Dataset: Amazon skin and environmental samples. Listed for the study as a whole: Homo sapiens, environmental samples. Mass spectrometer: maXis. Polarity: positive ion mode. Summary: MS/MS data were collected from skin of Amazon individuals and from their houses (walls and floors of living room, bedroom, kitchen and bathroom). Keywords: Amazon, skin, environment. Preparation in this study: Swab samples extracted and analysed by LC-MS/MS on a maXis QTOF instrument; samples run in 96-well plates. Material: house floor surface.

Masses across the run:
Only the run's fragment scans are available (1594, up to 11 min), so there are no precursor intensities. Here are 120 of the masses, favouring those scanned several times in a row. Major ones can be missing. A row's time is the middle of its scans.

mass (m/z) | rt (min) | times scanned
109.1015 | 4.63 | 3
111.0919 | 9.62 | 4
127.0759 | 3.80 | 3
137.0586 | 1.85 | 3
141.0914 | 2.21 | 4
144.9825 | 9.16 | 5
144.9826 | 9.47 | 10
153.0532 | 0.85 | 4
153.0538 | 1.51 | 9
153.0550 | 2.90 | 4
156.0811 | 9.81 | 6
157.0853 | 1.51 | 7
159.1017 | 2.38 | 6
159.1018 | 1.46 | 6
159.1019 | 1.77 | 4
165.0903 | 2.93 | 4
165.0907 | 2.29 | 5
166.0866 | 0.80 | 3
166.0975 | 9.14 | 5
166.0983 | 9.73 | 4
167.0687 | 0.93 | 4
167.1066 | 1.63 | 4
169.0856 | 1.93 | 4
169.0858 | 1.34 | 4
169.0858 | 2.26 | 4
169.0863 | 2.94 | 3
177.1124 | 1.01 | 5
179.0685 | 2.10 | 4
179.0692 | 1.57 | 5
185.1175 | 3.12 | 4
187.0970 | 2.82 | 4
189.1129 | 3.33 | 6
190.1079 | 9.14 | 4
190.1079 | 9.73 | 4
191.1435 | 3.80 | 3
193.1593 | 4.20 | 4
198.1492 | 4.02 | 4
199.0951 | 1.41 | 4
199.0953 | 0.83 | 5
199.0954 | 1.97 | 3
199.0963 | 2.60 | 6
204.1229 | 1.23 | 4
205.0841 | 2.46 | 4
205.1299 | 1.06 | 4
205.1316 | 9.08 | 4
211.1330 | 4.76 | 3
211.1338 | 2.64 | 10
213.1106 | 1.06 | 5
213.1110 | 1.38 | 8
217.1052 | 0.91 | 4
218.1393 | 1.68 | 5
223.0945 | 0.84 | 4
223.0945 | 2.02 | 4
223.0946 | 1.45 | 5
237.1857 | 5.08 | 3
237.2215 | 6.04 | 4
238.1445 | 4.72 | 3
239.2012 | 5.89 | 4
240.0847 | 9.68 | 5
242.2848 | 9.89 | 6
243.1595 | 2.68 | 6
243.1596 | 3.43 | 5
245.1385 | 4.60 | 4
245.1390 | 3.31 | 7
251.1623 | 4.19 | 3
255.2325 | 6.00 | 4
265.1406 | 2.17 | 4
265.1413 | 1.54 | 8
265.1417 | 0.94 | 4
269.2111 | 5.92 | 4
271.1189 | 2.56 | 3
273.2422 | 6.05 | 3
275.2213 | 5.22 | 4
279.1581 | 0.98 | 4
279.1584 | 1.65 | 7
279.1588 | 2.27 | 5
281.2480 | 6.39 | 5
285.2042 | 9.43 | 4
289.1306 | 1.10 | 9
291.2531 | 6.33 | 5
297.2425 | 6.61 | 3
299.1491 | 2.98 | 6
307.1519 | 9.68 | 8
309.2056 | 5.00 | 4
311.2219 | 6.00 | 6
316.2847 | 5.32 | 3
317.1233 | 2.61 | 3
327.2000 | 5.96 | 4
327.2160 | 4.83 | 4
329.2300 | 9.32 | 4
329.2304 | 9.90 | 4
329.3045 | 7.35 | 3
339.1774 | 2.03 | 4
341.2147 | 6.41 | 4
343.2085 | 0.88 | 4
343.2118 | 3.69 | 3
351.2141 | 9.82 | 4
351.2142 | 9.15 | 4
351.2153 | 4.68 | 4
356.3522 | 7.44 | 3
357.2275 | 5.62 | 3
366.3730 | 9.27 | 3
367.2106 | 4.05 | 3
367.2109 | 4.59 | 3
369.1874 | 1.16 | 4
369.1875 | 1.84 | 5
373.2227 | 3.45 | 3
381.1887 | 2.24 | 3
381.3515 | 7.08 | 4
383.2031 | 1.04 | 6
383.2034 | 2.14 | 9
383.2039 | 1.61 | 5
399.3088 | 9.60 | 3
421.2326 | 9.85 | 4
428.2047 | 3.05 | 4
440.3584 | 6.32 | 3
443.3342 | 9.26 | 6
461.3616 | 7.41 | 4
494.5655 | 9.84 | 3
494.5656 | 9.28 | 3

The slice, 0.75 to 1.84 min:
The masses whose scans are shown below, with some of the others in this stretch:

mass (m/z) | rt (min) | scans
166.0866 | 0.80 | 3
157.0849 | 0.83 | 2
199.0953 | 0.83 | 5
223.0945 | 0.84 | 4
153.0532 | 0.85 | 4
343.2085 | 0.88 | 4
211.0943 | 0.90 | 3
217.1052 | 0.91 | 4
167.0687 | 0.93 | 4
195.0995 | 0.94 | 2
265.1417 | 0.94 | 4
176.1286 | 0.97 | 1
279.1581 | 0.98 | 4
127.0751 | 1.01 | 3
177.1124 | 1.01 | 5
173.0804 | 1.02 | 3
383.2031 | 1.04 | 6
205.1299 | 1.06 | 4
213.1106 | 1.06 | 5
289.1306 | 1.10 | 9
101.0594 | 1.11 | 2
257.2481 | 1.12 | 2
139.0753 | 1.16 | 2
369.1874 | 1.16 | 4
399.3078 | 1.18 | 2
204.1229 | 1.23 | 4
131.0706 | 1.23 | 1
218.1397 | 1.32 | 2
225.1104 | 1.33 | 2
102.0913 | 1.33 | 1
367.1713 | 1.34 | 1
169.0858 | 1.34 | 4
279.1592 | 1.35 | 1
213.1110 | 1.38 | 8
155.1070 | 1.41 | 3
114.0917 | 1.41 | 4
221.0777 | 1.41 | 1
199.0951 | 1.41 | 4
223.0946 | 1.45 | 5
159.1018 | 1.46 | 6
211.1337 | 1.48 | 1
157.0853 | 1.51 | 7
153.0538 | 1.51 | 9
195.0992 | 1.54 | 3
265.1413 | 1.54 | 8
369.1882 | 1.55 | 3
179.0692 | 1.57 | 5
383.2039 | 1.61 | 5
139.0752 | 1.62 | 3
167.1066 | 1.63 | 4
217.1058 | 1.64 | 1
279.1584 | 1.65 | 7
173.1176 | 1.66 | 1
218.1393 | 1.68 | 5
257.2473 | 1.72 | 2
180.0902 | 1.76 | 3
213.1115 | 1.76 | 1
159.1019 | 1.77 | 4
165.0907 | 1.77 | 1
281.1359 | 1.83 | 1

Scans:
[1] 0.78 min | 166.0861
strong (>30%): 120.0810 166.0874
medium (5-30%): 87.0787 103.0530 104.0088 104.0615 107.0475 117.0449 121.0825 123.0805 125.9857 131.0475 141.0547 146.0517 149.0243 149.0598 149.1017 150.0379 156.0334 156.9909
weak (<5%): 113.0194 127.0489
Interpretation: C9H12NO2+; most likely C9H11NO2 as [M+H]+. No structure assigned.
Annotated peaks:
  120.0810: C8H10N+ (loss of CH2O2)
  123.0805: C8H11O+ (loss of HNCO)
  149.0598: C9H9O2+ (loss of NH3)
  166.0874: C9H12NO2+ (precursor)
Possible structures for C9H11NO2 [M+H]+ (probability):
  Phenylalanine, NC(Cc1ccccc1)C(=O)O, p=12%
  other, p=88%

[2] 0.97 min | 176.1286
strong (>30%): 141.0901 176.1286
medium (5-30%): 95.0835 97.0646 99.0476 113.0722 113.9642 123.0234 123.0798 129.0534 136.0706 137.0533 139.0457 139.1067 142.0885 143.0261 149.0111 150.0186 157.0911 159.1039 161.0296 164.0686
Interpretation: Composition C8H18NO3+; not identified further.

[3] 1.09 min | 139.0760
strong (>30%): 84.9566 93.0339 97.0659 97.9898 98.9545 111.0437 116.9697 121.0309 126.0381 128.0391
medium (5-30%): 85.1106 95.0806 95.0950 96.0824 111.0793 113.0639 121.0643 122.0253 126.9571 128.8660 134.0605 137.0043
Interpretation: C8H11O2+; most likely C8H10O2 as [M+H]+. No structure assigned.

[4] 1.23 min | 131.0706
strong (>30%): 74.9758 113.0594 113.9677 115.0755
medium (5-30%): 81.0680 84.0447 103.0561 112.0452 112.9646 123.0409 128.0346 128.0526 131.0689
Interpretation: C6H11O3+; most likely C6H10O3 as [M+H]+. No structure assigned.

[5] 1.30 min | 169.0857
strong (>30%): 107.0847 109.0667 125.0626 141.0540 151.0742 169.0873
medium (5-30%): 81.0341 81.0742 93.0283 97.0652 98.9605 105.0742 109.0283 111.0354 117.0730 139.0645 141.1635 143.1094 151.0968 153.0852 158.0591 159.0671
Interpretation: Composition C9H13O3+; not identified further.

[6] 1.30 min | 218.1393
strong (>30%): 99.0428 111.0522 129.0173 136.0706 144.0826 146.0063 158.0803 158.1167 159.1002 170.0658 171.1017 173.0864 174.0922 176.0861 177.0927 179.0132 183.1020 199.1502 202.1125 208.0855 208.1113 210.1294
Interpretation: Composition C10H20NO4+; not identified further. Some main peaks are unassigned, so the spectrum may be mixed.

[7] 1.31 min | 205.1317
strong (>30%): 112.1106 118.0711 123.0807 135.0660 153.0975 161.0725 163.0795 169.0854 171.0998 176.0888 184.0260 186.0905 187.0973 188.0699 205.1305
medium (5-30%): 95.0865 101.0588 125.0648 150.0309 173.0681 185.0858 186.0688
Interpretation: Small ions: 95.0865 C7H11+.

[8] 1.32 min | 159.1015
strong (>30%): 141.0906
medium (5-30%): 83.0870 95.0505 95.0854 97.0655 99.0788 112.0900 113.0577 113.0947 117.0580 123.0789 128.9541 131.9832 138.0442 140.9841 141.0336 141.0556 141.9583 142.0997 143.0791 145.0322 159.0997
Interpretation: C8H15O3+; most likely C8H14O3 as [M+H]+. No structure assigned.
Annotated peaks:
  95.0854: C7H11+ (loss of CH2O2 + H2O)
  97.0655: C6H9O+ (loss of C2H6O2)
  141.0906: C8H13O2+ (loss of H2O)
  159.0997: C8H15O3+ (precursor)

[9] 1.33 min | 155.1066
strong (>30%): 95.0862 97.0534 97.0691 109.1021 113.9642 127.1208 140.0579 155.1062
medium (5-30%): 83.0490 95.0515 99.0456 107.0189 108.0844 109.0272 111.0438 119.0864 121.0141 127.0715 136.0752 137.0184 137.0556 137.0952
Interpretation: Composition C9H15O2+; not identified further.

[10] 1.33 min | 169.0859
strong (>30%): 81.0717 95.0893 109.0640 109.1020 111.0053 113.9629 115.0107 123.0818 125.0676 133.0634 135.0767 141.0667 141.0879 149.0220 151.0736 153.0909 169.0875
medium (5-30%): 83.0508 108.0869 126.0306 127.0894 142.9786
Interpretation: Neutral losses: 2 H2O to 133.0634, C2H4O2 to 109.0640. Small ions: 109.1020 C8H13+.

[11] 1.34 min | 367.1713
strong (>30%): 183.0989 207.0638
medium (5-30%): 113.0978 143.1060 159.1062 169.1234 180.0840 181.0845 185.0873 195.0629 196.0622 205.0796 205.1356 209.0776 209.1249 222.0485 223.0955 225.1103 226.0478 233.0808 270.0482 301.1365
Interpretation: Small ions: 169.1234 C10H17O2+.

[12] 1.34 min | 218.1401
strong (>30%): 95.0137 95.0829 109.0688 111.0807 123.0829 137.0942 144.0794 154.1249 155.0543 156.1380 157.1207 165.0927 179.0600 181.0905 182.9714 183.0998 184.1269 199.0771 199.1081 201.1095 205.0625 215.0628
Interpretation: Best ion formula, uncertain: C10H20NO4+. Some main peaks are unassigned, so the spectrum may be mixed.

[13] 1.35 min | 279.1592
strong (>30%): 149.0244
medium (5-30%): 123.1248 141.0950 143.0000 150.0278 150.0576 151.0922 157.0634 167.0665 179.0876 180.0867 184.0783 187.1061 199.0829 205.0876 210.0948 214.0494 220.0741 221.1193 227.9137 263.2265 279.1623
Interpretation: [M+H]+ of C16H22O4; a weak lead is Dibutyl phthalate, CCCCOC(=O)c1ccccc1C(=O)OCCCC or something close to it. Class: Benzene and substituted derivatives.
Annotated peaks:
  149.0244: C8H5O3+ (loss of C8H18O)
  279.1623: C16H23O4+ (precursor)
Possible structures for C16H22O4 [M+H]+ (probability):
  Dibutyl phthalate, CCCCOC(=O)c1ccccc1C(=O)OCCCC, p=24%
  Butyl isobutyl phthalate, CCCCOC(=O)c1ccccc1C(=O)OCC(C)C, p=13%
  other, p=63%

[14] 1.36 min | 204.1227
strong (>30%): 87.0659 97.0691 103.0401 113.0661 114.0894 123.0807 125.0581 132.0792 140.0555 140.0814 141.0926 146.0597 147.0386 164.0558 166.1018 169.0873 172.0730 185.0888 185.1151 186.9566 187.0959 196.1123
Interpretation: Best ion formula, uncertain: C9H18NO4+. Some main peaks are unassigned, so the spectrum may be mixed.

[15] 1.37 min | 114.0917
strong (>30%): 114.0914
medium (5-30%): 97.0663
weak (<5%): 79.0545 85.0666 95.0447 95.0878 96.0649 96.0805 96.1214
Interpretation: C6H12NO+; most likely C6H11NO as [M+H]+. No structure assigned.

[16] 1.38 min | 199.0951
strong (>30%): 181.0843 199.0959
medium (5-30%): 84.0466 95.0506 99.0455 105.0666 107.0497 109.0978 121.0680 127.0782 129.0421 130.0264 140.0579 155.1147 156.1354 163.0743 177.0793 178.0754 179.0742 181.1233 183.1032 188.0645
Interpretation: Neutral losses: H2O to 181.0843, 2 H2O to 163.0743. Small ions: 107.0497 C7H7O+.

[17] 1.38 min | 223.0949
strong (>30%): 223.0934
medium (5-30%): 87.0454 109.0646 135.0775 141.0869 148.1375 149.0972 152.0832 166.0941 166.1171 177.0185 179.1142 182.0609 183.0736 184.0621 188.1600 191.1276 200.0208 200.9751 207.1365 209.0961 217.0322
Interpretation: Best ion formula, uncertain: C10H16NaO4+. This scan alone may not settle the call. Some main peaks are unassigned, so the spectrum may be mixed.

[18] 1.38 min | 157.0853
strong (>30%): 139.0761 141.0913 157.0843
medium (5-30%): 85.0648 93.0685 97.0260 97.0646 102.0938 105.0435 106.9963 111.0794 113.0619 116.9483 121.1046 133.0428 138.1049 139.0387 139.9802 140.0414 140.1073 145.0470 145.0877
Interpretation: Neutral losses: CH2O2 to 111.0794, C2H4O2 to 97.0646, CH2O2 + H2O to 93.0685. Small ions: 141.0913 C8H13O2+.

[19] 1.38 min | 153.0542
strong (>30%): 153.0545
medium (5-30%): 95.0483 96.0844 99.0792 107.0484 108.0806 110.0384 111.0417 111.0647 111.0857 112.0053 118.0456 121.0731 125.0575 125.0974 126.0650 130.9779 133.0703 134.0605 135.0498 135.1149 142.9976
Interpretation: Best ion formula, uncertain: C8H9O3+. This scan alone may not settle the call.

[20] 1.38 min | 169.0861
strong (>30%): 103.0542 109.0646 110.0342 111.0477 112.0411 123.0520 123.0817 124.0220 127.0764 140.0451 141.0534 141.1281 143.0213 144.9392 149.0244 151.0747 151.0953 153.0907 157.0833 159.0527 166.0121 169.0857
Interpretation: C9H13O3+; most likely C9H12O3 as [M+H]+. No structure assigned.

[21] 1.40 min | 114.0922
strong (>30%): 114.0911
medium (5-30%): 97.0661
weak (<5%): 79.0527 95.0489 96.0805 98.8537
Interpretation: Composition C6H12NO+; not identified further. This scan alone may not settle the call.

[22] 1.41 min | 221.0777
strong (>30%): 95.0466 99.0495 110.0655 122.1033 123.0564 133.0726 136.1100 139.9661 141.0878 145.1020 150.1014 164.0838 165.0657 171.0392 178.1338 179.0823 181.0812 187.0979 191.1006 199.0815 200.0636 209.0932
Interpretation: Best ion formula, uncertain: C10H14NaO4+. Another ion of the same compound would help confirm this. Some main peaks are unassigned, so the spectrum may be mixed.

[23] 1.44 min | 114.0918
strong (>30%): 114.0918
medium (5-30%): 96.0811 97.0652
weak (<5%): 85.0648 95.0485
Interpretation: C6H12NO+; most likely C6H11NO as [M+H]+. No structure assigned.
Annotated peaks:
  85.0648: C5H9O+ (loss of CH3N)
  96.0811: C6H10N+ (loss of H2O)
  97.0652: C6H9O+ (loss of NH3)
  114.0918: C6H12NO+ (precursor)

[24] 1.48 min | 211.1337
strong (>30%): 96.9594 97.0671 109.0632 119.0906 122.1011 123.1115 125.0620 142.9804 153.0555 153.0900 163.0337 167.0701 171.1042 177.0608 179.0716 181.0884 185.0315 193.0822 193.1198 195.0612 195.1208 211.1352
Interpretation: Composition C12H19O3+; not identified further. Some main peaks are unassigned, so the spectrum may be mixed.

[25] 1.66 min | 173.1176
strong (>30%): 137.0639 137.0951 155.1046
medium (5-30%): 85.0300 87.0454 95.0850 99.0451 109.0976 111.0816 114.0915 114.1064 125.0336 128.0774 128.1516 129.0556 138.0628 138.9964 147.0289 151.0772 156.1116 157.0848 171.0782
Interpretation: C9H17O3+; most likely C9H16O3 as [M+H]+. No structure assigned. Some main peaks are unassigned, so the spectrum may be mixed.

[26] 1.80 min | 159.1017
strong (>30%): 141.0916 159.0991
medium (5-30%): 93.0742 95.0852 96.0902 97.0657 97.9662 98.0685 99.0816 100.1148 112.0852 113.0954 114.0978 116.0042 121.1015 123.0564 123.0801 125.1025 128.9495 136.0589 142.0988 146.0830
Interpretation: Composition C8H15O3+; not identified further.
Annotated peaks:
  95.0852: C7H11+ (loss of CH2O2 + H2O)
  97.0657: C6H9O+ (loss of C2H6O2)
  113.0954: C7H13O+ (loss of CH2O2)
  123.0801: C8H11O+ (loss of 2 H2O)
  141.0916: C8H13O2+ (loss of H2O)

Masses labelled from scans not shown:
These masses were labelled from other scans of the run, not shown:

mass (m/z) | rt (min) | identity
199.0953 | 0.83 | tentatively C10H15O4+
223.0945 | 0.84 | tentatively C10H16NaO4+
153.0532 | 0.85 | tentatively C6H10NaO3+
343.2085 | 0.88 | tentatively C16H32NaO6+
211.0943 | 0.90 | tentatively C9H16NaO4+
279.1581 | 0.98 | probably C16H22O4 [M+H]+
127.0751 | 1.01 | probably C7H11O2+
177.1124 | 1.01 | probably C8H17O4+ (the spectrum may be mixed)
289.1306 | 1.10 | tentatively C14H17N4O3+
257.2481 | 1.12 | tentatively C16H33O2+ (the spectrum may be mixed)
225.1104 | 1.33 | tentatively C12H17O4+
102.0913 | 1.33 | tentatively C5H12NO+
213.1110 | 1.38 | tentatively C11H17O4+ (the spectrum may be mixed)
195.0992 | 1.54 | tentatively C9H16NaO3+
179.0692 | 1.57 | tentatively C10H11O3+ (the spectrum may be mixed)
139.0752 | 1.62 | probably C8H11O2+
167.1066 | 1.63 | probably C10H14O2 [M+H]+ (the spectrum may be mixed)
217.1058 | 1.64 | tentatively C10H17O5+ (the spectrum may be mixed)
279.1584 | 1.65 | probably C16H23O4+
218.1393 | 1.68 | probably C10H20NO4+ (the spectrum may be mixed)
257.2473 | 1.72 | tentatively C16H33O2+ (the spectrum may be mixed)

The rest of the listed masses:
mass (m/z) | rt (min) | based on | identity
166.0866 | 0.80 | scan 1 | probably C9H11NO2 [M+H]+
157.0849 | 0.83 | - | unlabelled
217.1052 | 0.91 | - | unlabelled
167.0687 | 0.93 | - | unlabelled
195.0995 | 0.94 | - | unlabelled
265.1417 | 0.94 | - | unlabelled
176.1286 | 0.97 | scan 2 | probably C8H18NO3+
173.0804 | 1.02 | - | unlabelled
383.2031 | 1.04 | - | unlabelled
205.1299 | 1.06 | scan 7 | unlabelled
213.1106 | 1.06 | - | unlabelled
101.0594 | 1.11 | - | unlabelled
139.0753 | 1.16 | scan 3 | probably C8H10O2 [M+H]+
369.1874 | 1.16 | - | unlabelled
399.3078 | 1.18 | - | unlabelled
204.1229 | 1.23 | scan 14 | tentatively C9H18NO4+ (the spectrum may be mixed)
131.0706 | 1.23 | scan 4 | probably C6H10O3 [M+H]+
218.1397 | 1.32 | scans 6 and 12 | probably C10H20NO4+ (the spectrum may be mixed)
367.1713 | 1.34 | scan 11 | unlabelled
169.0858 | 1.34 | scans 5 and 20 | probably C9H12O3 [M+H]+
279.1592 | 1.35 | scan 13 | tentatively Dibutyl phthalate or an isomer, C16H22O4 [M+H]+, usually a lab contaminant
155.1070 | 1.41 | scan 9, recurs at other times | probably C9H15O2+ (perhaps background, or a peak's tail)
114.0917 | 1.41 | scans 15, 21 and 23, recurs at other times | probably C6H11NO [M+H]+ (perhaps background, or a peak's tail)
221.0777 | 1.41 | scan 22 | tentatively C10H14NaO4+ (the spectrum may be mixed)
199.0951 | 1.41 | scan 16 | unlabelled
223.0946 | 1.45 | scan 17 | tentatively C10H16NaO4+ (the spectrum may be mixed)
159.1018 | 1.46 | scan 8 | probably C8H14O3 [M+H]+
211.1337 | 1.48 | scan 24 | probably C12H19O3+ (the spectrum may be mixed)
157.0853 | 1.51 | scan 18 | unlabelled
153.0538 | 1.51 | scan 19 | tentatively C8H9O3+
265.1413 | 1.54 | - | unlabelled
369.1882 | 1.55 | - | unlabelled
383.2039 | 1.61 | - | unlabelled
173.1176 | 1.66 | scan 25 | probably C9H16O3 [M+H]+ (the spectrum may be mixed)
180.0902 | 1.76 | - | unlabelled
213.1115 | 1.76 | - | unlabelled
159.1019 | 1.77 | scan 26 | C8H15O3+
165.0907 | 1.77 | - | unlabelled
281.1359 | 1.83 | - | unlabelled